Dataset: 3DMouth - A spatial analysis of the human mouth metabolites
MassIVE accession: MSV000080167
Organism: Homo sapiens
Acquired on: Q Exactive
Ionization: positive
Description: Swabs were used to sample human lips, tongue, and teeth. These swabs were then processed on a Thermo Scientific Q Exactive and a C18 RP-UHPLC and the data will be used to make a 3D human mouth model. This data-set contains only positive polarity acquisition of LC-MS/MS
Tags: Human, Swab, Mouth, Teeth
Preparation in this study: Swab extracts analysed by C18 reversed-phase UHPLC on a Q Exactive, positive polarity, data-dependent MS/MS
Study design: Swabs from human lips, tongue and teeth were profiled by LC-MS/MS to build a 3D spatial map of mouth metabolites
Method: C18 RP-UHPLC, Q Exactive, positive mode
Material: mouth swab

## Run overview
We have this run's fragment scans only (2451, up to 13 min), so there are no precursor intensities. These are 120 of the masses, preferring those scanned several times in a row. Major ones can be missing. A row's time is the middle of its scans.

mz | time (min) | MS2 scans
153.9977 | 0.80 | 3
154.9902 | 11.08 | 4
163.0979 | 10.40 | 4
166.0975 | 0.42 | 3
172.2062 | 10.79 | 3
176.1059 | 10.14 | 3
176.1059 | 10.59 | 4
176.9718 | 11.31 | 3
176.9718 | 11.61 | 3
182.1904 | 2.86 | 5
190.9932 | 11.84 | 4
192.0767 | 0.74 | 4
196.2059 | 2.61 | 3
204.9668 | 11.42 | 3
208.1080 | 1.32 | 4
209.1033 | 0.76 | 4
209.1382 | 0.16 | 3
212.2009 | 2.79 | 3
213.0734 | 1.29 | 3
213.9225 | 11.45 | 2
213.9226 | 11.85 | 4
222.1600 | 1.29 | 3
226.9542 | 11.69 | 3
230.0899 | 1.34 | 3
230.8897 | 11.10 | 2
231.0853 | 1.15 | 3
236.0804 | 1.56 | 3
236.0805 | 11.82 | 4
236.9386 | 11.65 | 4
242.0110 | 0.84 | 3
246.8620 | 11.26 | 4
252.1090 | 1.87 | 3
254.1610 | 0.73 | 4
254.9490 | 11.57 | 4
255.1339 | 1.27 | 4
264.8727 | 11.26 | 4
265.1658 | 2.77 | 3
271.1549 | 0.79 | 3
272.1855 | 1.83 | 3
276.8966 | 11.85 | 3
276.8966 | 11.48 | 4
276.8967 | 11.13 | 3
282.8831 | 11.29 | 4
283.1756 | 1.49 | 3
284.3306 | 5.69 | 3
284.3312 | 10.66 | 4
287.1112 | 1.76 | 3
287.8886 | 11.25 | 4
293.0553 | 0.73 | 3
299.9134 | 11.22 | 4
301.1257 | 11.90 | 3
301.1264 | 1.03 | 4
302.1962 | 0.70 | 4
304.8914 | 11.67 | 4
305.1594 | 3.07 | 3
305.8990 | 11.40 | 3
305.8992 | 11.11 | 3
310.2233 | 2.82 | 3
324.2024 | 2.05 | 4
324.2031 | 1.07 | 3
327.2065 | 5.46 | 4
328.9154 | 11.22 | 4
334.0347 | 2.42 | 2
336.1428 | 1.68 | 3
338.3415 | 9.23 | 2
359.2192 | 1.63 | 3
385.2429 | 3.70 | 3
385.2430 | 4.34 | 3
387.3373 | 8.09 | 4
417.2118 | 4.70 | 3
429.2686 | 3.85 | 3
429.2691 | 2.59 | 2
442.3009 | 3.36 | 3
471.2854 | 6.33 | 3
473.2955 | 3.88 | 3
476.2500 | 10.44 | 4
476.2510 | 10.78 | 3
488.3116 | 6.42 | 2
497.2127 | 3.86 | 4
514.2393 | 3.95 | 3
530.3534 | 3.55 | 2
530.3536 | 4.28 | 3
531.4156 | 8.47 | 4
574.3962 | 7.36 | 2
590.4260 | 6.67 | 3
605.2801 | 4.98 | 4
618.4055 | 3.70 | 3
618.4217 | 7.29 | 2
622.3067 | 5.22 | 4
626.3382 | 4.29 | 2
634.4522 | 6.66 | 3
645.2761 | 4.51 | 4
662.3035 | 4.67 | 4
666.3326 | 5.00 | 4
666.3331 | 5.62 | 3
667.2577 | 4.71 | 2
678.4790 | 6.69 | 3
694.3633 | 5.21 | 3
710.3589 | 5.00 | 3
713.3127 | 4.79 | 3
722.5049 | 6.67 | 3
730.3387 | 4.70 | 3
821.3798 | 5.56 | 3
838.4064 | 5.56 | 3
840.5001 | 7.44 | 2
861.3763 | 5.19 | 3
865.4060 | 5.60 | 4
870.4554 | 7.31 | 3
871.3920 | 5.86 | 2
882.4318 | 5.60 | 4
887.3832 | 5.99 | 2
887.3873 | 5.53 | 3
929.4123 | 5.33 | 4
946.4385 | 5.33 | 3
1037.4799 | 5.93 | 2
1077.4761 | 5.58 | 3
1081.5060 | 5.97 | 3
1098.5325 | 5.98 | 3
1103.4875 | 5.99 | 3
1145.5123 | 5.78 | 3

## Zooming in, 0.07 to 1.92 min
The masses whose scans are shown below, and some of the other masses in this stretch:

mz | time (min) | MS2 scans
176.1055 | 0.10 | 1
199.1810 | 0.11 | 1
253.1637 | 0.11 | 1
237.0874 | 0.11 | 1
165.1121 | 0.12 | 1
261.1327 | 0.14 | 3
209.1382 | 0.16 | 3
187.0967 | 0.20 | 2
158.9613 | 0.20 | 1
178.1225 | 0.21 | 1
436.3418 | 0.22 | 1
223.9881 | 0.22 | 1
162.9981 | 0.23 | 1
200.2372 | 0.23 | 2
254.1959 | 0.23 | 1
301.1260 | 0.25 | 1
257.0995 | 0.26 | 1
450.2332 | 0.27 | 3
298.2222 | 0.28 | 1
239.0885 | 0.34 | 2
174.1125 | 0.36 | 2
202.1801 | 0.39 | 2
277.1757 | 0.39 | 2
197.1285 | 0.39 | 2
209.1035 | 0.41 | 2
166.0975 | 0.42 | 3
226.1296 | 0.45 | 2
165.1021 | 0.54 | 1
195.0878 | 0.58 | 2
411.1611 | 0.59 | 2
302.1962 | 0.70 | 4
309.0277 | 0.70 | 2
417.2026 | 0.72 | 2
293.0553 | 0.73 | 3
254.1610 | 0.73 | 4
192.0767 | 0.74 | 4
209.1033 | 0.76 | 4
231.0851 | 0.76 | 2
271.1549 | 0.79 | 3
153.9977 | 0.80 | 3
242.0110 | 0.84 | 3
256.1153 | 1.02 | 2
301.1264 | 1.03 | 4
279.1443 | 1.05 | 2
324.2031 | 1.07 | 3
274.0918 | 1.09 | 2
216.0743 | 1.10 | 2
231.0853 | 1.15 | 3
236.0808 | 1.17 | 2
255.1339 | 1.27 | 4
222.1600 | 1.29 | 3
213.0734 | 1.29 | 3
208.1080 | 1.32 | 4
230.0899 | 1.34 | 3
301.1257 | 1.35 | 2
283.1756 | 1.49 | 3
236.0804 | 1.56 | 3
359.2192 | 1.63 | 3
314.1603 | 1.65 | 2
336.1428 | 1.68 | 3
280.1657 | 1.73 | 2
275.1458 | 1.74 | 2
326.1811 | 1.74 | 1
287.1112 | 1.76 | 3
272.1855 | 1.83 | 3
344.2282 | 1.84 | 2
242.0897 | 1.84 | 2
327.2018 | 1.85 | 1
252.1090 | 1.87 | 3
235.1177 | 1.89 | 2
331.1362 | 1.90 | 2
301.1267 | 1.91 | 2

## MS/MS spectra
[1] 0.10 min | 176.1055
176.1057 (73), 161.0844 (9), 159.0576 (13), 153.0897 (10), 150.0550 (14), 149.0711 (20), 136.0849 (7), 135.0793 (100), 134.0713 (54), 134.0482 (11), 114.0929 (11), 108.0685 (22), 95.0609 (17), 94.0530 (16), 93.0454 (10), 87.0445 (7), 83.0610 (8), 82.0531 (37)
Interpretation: Ion formula probably C11H14NO+. This scan alone may not settle the call.

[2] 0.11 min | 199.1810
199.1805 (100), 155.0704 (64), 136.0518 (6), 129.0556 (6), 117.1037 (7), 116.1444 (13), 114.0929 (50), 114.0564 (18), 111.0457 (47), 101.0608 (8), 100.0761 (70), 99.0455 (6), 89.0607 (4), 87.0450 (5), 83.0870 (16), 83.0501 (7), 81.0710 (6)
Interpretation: Ion formula probably C11H23N2O+. This scan alone may not settle the call.
Peak assignments:
81.0710 = C6H9+
83.0501 = C5H7O+
83.0870 = C6H11+
100.0761 = C5H10NO+
114.0929 = C6H12NO+
116.1444 = C7H18N+
117.1037 = C5H13N2O+
199.1805 = C11H23N2O+ precursor

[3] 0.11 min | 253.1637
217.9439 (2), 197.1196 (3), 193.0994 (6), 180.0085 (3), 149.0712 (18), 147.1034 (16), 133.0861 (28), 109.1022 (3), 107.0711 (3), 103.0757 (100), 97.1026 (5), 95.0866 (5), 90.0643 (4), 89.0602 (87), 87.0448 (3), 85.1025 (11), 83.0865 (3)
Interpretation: Likely 2,5,8,11,14-Pentaoxahexadecan-16-ol, COCCOCCOCCOCCOCCO (C11H24O6, [M+H]+).
Peak assignments:
85.1025 = C6H13+
89.0602 = C4H9O2+
95.0866 = C7H11+
97.1026 = C7H13+
103.0757 = C5H11O2+ from *CCOCCOC
147.1034 = C7H15O3+ from *CCOCCOCCOC
Ranked candidates for C11H24O6 [M+H]+:
2,5,8,11,14-Pentaoxahexadecan-16-ol, COCCOCCOCCOCCOCCO 86%
not listed 14%

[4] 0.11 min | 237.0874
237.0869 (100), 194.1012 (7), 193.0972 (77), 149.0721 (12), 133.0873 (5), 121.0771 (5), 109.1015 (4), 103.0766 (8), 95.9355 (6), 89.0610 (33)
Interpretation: Formula candidates: C11H13N2O4+, score 0.88. The first would be C11H12N2O4 as [M+H]+. Assuming C11H13N2O4+: assigned ions: 193.0972 C10H13N2O2+, 149.0721 C8H9N2O+, 121.0771 C7H9N2+, 109.1015 C8H13+, 89.0610 C4H9O2+. Losses from the precursor: CO2 to 193.0972.

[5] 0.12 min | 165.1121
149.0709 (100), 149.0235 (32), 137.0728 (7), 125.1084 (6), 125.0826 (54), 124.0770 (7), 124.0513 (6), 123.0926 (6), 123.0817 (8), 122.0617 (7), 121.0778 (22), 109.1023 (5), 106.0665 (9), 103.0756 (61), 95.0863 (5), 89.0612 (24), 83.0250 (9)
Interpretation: Ion formula C7H17O4+; adduct and structure open. Some main peaks are unassigned, so the spectrum may be mixed.

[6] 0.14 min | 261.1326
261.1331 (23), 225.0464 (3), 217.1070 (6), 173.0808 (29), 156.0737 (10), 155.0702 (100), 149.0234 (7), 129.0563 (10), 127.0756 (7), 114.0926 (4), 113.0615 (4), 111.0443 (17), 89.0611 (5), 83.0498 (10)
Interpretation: Reads as magnesium adduct ion (MgC12H19N3O2+).

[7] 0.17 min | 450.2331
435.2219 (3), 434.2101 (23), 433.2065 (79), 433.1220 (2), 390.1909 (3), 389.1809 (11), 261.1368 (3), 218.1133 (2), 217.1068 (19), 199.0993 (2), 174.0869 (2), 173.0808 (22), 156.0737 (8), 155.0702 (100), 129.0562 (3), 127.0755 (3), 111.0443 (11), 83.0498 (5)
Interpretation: Likely 1,4,7,14,17,20-hexaoxacyclohexacosane-8,13,21,26-tetrone, O=C1CCCCC(=O)OCCOCCOC(=O)CCCCC(=O)OCCOCCO1 (C20H32O10, [M+NH4]+). Likely class: Carboxylic acids and derivatives.
Peak assignments:
83.0498 = C5H7O+
111.0443 = C6H7O2+
217.1068 = C10H17O5+
389.1809 = C18H29O9+
433.2065 = C20H33O10+
Ranked candidates for C20H32O10 [M+NH4]+:
1,4,7,14,17,20-hexaoxacyclohexacosane-8,13,21,26-tetrone, O=C1CCCCC(=O)OCCOCCOC(=O)CCCCC(=O)OCCOCCO1 74%
not listed 26%

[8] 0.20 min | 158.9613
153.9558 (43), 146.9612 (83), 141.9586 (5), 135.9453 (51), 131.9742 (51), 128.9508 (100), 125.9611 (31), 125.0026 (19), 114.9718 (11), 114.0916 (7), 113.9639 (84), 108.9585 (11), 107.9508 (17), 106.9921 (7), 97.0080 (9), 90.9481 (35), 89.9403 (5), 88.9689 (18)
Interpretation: Likely salt cluster ion.

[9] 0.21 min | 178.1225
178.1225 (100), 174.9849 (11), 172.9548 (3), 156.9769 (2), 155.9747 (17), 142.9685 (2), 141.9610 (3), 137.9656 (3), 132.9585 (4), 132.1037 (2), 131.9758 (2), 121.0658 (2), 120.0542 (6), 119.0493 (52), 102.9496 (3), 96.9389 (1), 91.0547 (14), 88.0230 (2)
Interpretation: Ion formula C11H16NO+; adduct and structure open. This scan alone may not settle the call.
Peak assignments:
91.0547 = C7H7+
119.0493 = C8H7O+
178.1225 = C11H16NO+ precursor

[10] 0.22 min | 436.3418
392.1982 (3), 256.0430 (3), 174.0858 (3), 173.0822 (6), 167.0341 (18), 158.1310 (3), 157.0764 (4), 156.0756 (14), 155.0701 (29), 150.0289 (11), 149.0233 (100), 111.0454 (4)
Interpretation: Likely formula C26H42O4 ([M+NH4]+, ion C26H46NO4+). This scan alone may not settle the call.
Peak assignments:
111.0454 = C6H7O2+
149.0233 = C8H5O3+
167.0341 = C8H7O4+
Ranked candidates for C26H42O4 [M+NH4]+:
Dinonyl phthalate, CCCCCCCCCOC(=O)c1ccccc1C(=O)OCCCCCCCCC 7%
dinonan-2-yl benzene-1,3-dicarboxylate, CCCCCCCC(C)OC(=O)c1cccc(C(=O)OC(C)CCCCCCC)c1 3%
not listed 90%

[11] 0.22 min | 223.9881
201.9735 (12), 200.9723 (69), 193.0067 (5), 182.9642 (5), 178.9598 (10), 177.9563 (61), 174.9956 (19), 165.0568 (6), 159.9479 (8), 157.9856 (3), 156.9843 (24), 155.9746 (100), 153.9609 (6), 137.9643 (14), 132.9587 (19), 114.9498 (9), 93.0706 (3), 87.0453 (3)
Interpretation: Likely inorganic or metal-containing ion.

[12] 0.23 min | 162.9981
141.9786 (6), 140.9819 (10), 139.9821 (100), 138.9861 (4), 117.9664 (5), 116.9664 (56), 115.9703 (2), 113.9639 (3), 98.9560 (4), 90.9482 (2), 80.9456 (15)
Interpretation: Likely inorganic or metal-containing ion.

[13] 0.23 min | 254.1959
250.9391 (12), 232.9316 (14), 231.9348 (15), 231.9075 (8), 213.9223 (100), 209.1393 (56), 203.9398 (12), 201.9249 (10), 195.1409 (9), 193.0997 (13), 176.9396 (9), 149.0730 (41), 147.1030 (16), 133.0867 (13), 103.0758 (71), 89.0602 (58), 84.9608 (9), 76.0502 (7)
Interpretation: Ion formula probably C11H28NO5+. Some main peaks are unassigned, so the spectrum may be mixed.

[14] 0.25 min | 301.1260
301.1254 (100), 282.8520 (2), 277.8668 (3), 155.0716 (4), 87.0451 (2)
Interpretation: Ion formula probably C12H22NaO7+. This scan alone may not settle the call.
Peak assignments:
87.0451 = C4H7O2+
301.1254 = C12H22NaO7+ precursor

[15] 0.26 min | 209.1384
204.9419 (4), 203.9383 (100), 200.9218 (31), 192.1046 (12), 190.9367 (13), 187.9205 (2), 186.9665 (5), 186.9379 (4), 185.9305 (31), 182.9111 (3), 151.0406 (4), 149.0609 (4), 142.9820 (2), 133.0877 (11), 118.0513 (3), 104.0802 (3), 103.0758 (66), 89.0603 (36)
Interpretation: Ion formula C9H21O5+; adduct and structure open. Some main peaks are unassigned, so the spectrum may be mixed.

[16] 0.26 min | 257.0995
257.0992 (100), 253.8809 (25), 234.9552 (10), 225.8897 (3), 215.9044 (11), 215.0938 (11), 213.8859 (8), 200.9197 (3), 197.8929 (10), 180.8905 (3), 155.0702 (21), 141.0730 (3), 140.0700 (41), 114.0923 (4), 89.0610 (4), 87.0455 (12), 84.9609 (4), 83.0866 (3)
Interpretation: Ion formula C10H18NaO6+; adduct and structure open. Another ion of the same compound would help confirm this.

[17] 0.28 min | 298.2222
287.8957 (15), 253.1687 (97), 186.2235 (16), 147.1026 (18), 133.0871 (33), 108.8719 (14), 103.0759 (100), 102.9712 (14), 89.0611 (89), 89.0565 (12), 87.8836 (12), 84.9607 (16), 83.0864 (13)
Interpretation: Likely formula C13H28O6 ([M+NH4]+, ion C13H32NO6+). This scan alone may not settle the call.
Peak assignments:
83.0864 = C6H11+
89.0611 = C4H9O2+
103.0759 = C5H11O2+
147.1026 = C7H15O3+
186.2235 = C12H28N+

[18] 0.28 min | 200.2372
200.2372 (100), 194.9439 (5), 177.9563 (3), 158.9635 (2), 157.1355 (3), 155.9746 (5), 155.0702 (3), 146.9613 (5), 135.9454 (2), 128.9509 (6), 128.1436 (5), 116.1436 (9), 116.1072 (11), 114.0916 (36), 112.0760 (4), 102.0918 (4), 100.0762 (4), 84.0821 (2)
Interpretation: Ion formula probably C13H30N+.

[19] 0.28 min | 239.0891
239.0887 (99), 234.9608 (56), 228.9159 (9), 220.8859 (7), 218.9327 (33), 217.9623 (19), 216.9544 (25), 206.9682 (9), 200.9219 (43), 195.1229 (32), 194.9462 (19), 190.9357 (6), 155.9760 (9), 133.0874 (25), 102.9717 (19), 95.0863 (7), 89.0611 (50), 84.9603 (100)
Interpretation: Likely inorganic or metal-containing ion. This scan alone may not settle the call.

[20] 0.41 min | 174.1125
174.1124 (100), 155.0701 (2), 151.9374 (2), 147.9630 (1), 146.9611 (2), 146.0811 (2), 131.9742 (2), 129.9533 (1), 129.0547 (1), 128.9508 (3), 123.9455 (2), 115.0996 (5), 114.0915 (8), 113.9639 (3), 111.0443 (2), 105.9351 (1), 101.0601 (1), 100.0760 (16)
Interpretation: Ion formula C8H16NO3+; adduct and structure open.
Peak assignments:
100.0760 = C5H10NO+
101.0601 = C5H9O2+
111.0443 = C6H7O2+
114.0915 = C6H12NO+
129.0547 = C6H9O3+
146.0811 = C6H12NO3+
174.1124 = C8H16NO3+ precursor

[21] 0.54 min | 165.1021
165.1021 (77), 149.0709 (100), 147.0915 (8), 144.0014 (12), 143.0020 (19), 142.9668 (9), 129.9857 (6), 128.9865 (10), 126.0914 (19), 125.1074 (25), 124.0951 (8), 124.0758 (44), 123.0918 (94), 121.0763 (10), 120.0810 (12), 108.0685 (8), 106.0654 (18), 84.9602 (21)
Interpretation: Ion formula C9H13N2O+; adduct and structure open.
Peak assignments:
106.0654 = C7H8N+
120.0810 = C8H10N+
121.0763 = C7H9N2+
123.0918 = C7H11N2+
124.0758 = C7H10NO+
126.0914 = C7H12NO+
147.0915 = C9H11N2+
149.0709 = C8H9N2O+
165.1021 = C9H13N2O+ precursor

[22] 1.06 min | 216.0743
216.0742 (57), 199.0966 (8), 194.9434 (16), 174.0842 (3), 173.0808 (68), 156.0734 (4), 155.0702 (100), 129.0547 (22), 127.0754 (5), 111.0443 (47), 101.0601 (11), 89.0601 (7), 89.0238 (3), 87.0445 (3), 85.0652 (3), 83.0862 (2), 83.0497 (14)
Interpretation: Ion formula C9H11N3NaO2+; adduct and structure open. Another ion of the same compound would help confirm this.
Peak assignments:
83.0497 = C5H7O+
101.0601 = C5H9O2+
111.0443 = C6H7O2+
127.0754 = C7H11O2+
216.0742 = C9H11N3NaO2+ precursor

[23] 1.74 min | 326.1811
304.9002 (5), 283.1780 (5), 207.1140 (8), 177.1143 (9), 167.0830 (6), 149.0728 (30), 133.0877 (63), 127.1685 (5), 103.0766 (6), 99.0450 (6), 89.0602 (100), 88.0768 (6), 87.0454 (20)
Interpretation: Ion formula C13H28NO8+; adduct and structure open.
Peak assignments:
87.0454 = C4H7O2+
88.0768 = C4H10NO+
89.0602 = C4H9O2+
99.0450 = C5H7O2+
103.0766 = C5H11O2+
177.1143 = C8H17O4+
283.1780 = C12H27O7+

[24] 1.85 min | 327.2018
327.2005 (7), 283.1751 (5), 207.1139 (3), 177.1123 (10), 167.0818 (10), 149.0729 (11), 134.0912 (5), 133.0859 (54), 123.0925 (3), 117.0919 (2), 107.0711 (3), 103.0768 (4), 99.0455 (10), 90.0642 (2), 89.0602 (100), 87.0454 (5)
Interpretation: Ion formula C14H31O8+; adduct and structure open.
Peak assignments:
87.0454 = C4H7O2+
89.0602 = C4H9O2+
99.0455 = C5H7O2+
103.0768 = C5H11O2+
177.1123 = C8H17O4+
283.1751 = C12H27O7+
327.2005 = C14H31O8+ precursor

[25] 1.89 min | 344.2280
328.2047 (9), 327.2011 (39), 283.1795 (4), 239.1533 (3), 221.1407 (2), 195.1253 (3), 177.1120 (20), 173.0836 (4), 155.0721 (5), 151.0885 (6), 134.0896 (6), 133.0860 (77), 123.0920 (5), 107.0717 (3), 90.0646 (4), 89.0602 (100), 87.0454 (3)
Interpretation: Best structure, with high confidence: heptaethylene glycol, OCCOCCOCCOCCOCCOCCOCCO (C14H30O8, [M+NH4]+). Likely class: Organooxygen compounds.
Peak assignments:
89.0602 = C4H9O2+ from *CCOCCO
177.1120 = C8H17O4+ from *CCOCCOCCOCCO
327.2011 = C14H31O8+
Ranked candidates for C14H30O8 [M+NH4]+:
heptaethylene glycol, OCCOCCOCCOCCOCCOCCOCCO 96%
not listed 4%

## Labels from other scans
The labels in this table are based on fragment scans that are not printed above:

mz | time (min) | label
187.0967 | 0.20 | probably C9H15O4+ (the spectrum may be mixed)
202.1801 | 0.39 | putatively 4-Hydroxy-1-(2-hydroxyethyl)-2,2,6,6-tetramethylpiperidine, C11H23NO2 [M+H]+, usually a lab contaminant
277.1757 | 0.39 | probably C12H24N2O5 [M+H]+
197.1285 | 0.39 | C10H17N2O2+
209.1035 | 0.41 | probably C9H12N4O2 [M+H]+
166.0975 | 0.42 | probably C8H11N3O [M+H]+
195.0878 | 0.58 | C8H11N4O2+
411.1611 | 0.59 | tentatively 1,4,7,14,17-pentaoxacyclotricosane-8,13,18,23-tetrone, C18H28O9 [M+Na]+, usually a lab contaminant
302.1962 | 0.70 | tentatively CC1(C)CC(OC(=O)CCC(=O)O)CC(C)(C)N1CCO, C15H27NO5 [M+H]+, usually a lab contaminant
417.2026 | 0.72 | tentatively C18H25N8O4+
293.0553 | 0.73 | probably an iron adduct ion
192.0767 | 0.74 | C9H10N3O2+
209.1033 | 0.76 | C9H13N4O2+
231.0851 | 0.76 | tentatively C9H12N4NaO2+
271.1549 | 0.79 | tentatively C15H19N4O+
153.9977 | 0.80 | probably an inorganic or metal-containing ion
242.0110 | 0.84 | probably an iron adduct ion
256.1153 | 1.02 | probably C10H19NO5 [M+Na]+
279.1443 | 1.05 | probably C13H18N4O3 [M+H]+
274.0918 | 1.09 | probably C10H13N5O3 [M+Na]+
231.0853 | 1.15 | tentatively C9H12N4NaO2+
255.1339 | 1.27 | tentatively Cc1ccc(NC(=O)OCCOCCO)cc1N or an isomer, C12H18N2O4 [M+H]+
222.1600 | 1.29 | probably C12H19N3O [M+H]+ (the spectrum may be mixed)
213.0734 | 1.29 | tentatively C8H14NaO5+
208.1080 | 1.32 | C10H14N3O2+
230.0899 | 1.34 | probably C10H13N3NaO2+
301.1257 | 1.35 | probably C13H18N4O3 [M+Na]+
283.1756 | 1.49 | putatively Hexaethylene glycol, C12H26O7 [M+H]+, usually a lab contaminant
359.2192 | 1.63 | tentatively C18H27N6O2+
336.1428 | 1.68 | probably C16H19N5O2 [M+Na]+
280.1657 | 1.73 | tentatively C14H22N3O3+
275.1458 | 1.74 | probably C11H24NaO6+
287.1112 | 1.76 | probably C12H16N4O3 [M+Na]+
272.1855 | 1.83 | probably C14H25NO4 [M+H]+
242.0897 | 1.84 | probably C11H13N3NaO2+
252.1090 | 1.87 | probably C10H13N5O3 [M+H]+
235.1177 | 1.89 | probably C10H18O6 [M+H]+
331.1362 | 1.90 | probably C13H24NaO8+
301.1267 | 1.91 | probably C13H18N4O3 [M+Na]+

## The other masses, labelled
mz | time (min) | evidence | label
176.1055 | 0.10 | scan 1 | tentatively C11H14NO+
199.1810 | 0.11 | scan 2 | tentatively C11H23N2O+
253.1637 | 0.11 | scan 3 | likely 2,5,8,11,14-Pentaoxahexadecan-16-ol, C11H24O6 [M+H]+, usually a lab contaminant
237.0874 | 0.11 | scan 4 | unassigned
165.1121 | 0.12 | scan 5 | probably C7H17O4+ (the spectrum may be mixed)
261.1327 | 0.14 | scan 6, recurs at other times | probably a magnesium adduct ion (perhaps background, or a peak's tail)
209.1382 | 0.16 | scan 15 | probably C9H21O5+ (the spectrum may be mixed)
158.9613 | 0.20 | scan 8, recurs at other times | probably a salt cluster ion (perhaps background, or a peak's tail)
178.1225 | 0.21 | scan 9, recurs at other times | probably C11H16NO+ (perhaps background, or a peak's tail)
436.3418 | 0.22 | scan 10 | probably C26H42O4 [M+NH4]+
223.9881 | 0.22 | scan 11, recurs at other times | probably an inorganic or metal-containing ion (perhaps background, or a peak's tail)
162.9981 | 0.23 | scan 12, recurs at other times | probably an inorganic or metal-containing ion (perhaps background, or a peak's tail)
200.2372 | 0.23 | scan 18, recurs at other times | tentatively C13H30N+ (perhaps background, or a peak's tail)
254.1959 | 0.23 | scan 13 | tentatively C11H28NO5+ (the spectrum may be mixed)
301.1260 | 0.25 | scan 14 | tentatively C12H22NaO7+
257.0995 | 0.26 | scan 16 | probably C10H18NaO6+
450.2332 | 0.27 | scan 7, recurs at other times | likely 1,4,7,14,17,20-hexaoxacyclohexacosane-8,13,21,26-tetrone, C20H32O10 [M+NH4]+, usually a lab contaminant (perhaps background, or a peak's tail)
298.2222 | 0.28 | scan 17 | probably C13H28O6 [M+NH4]+
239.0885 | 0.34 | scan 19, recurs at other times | probably an inorganic or metal-containing ion (perhaps background, or a peak's tail)
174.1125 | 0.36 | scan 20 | C8H16NO3+
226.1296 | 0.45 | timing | probably [M+NH4]+ of the molecule that gives 209.1035 (C9H12N4O2)
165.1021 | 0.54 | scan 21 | C9H13N2O+
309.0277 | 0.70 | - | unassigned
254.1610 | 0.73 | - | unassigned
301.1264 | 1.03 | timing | probably [M+Na]+ of the molecule that gives 279.1443 (C13H18N4O3)
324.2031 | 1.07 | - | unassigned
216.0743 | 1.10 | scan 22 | probably C9H11N3NaO2+
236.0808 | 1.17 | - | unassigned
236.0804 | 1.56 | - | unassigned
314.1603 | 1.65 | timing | probably [M+H]+ of the molecule that gives 336.1428 (C16H19N5O2)
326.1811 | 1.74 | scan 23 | C13H28NO8+
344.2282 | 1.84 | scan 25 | heptaethylene glycol, C14H30O8 [M+NH4]+, usually a lab contaminant
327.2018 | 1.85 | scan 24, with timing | probably [M+H]+ of the molecule that gives 344.2282 (heptaethylene glycol), usually a lab contaminant

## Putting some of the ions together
- At 0.41 min, 2 masses probably come from one molecule, C9H12N4O2: 209.1035 [M+H]+ and 226.1296 [M+NH4]+.
- At 1.05 min, 2 masses probably come from one molecule, C13H18N4O3: 279.1443 [M+H]+ and 301.1264 [M+Na]+.
- At 1.68 min, 2 masses probably come from one molecule, C16H19N5O2: 336.1428 [M+Na]+ and 314.1603 [M+H]+.
- At 1.84 min, 2 masses probably come from one molecule, heptaethylene glycol (C14H30O8), usually a lab contaminant: 344.2282 [M+NH4]+ and 327.2018 [M+H]+.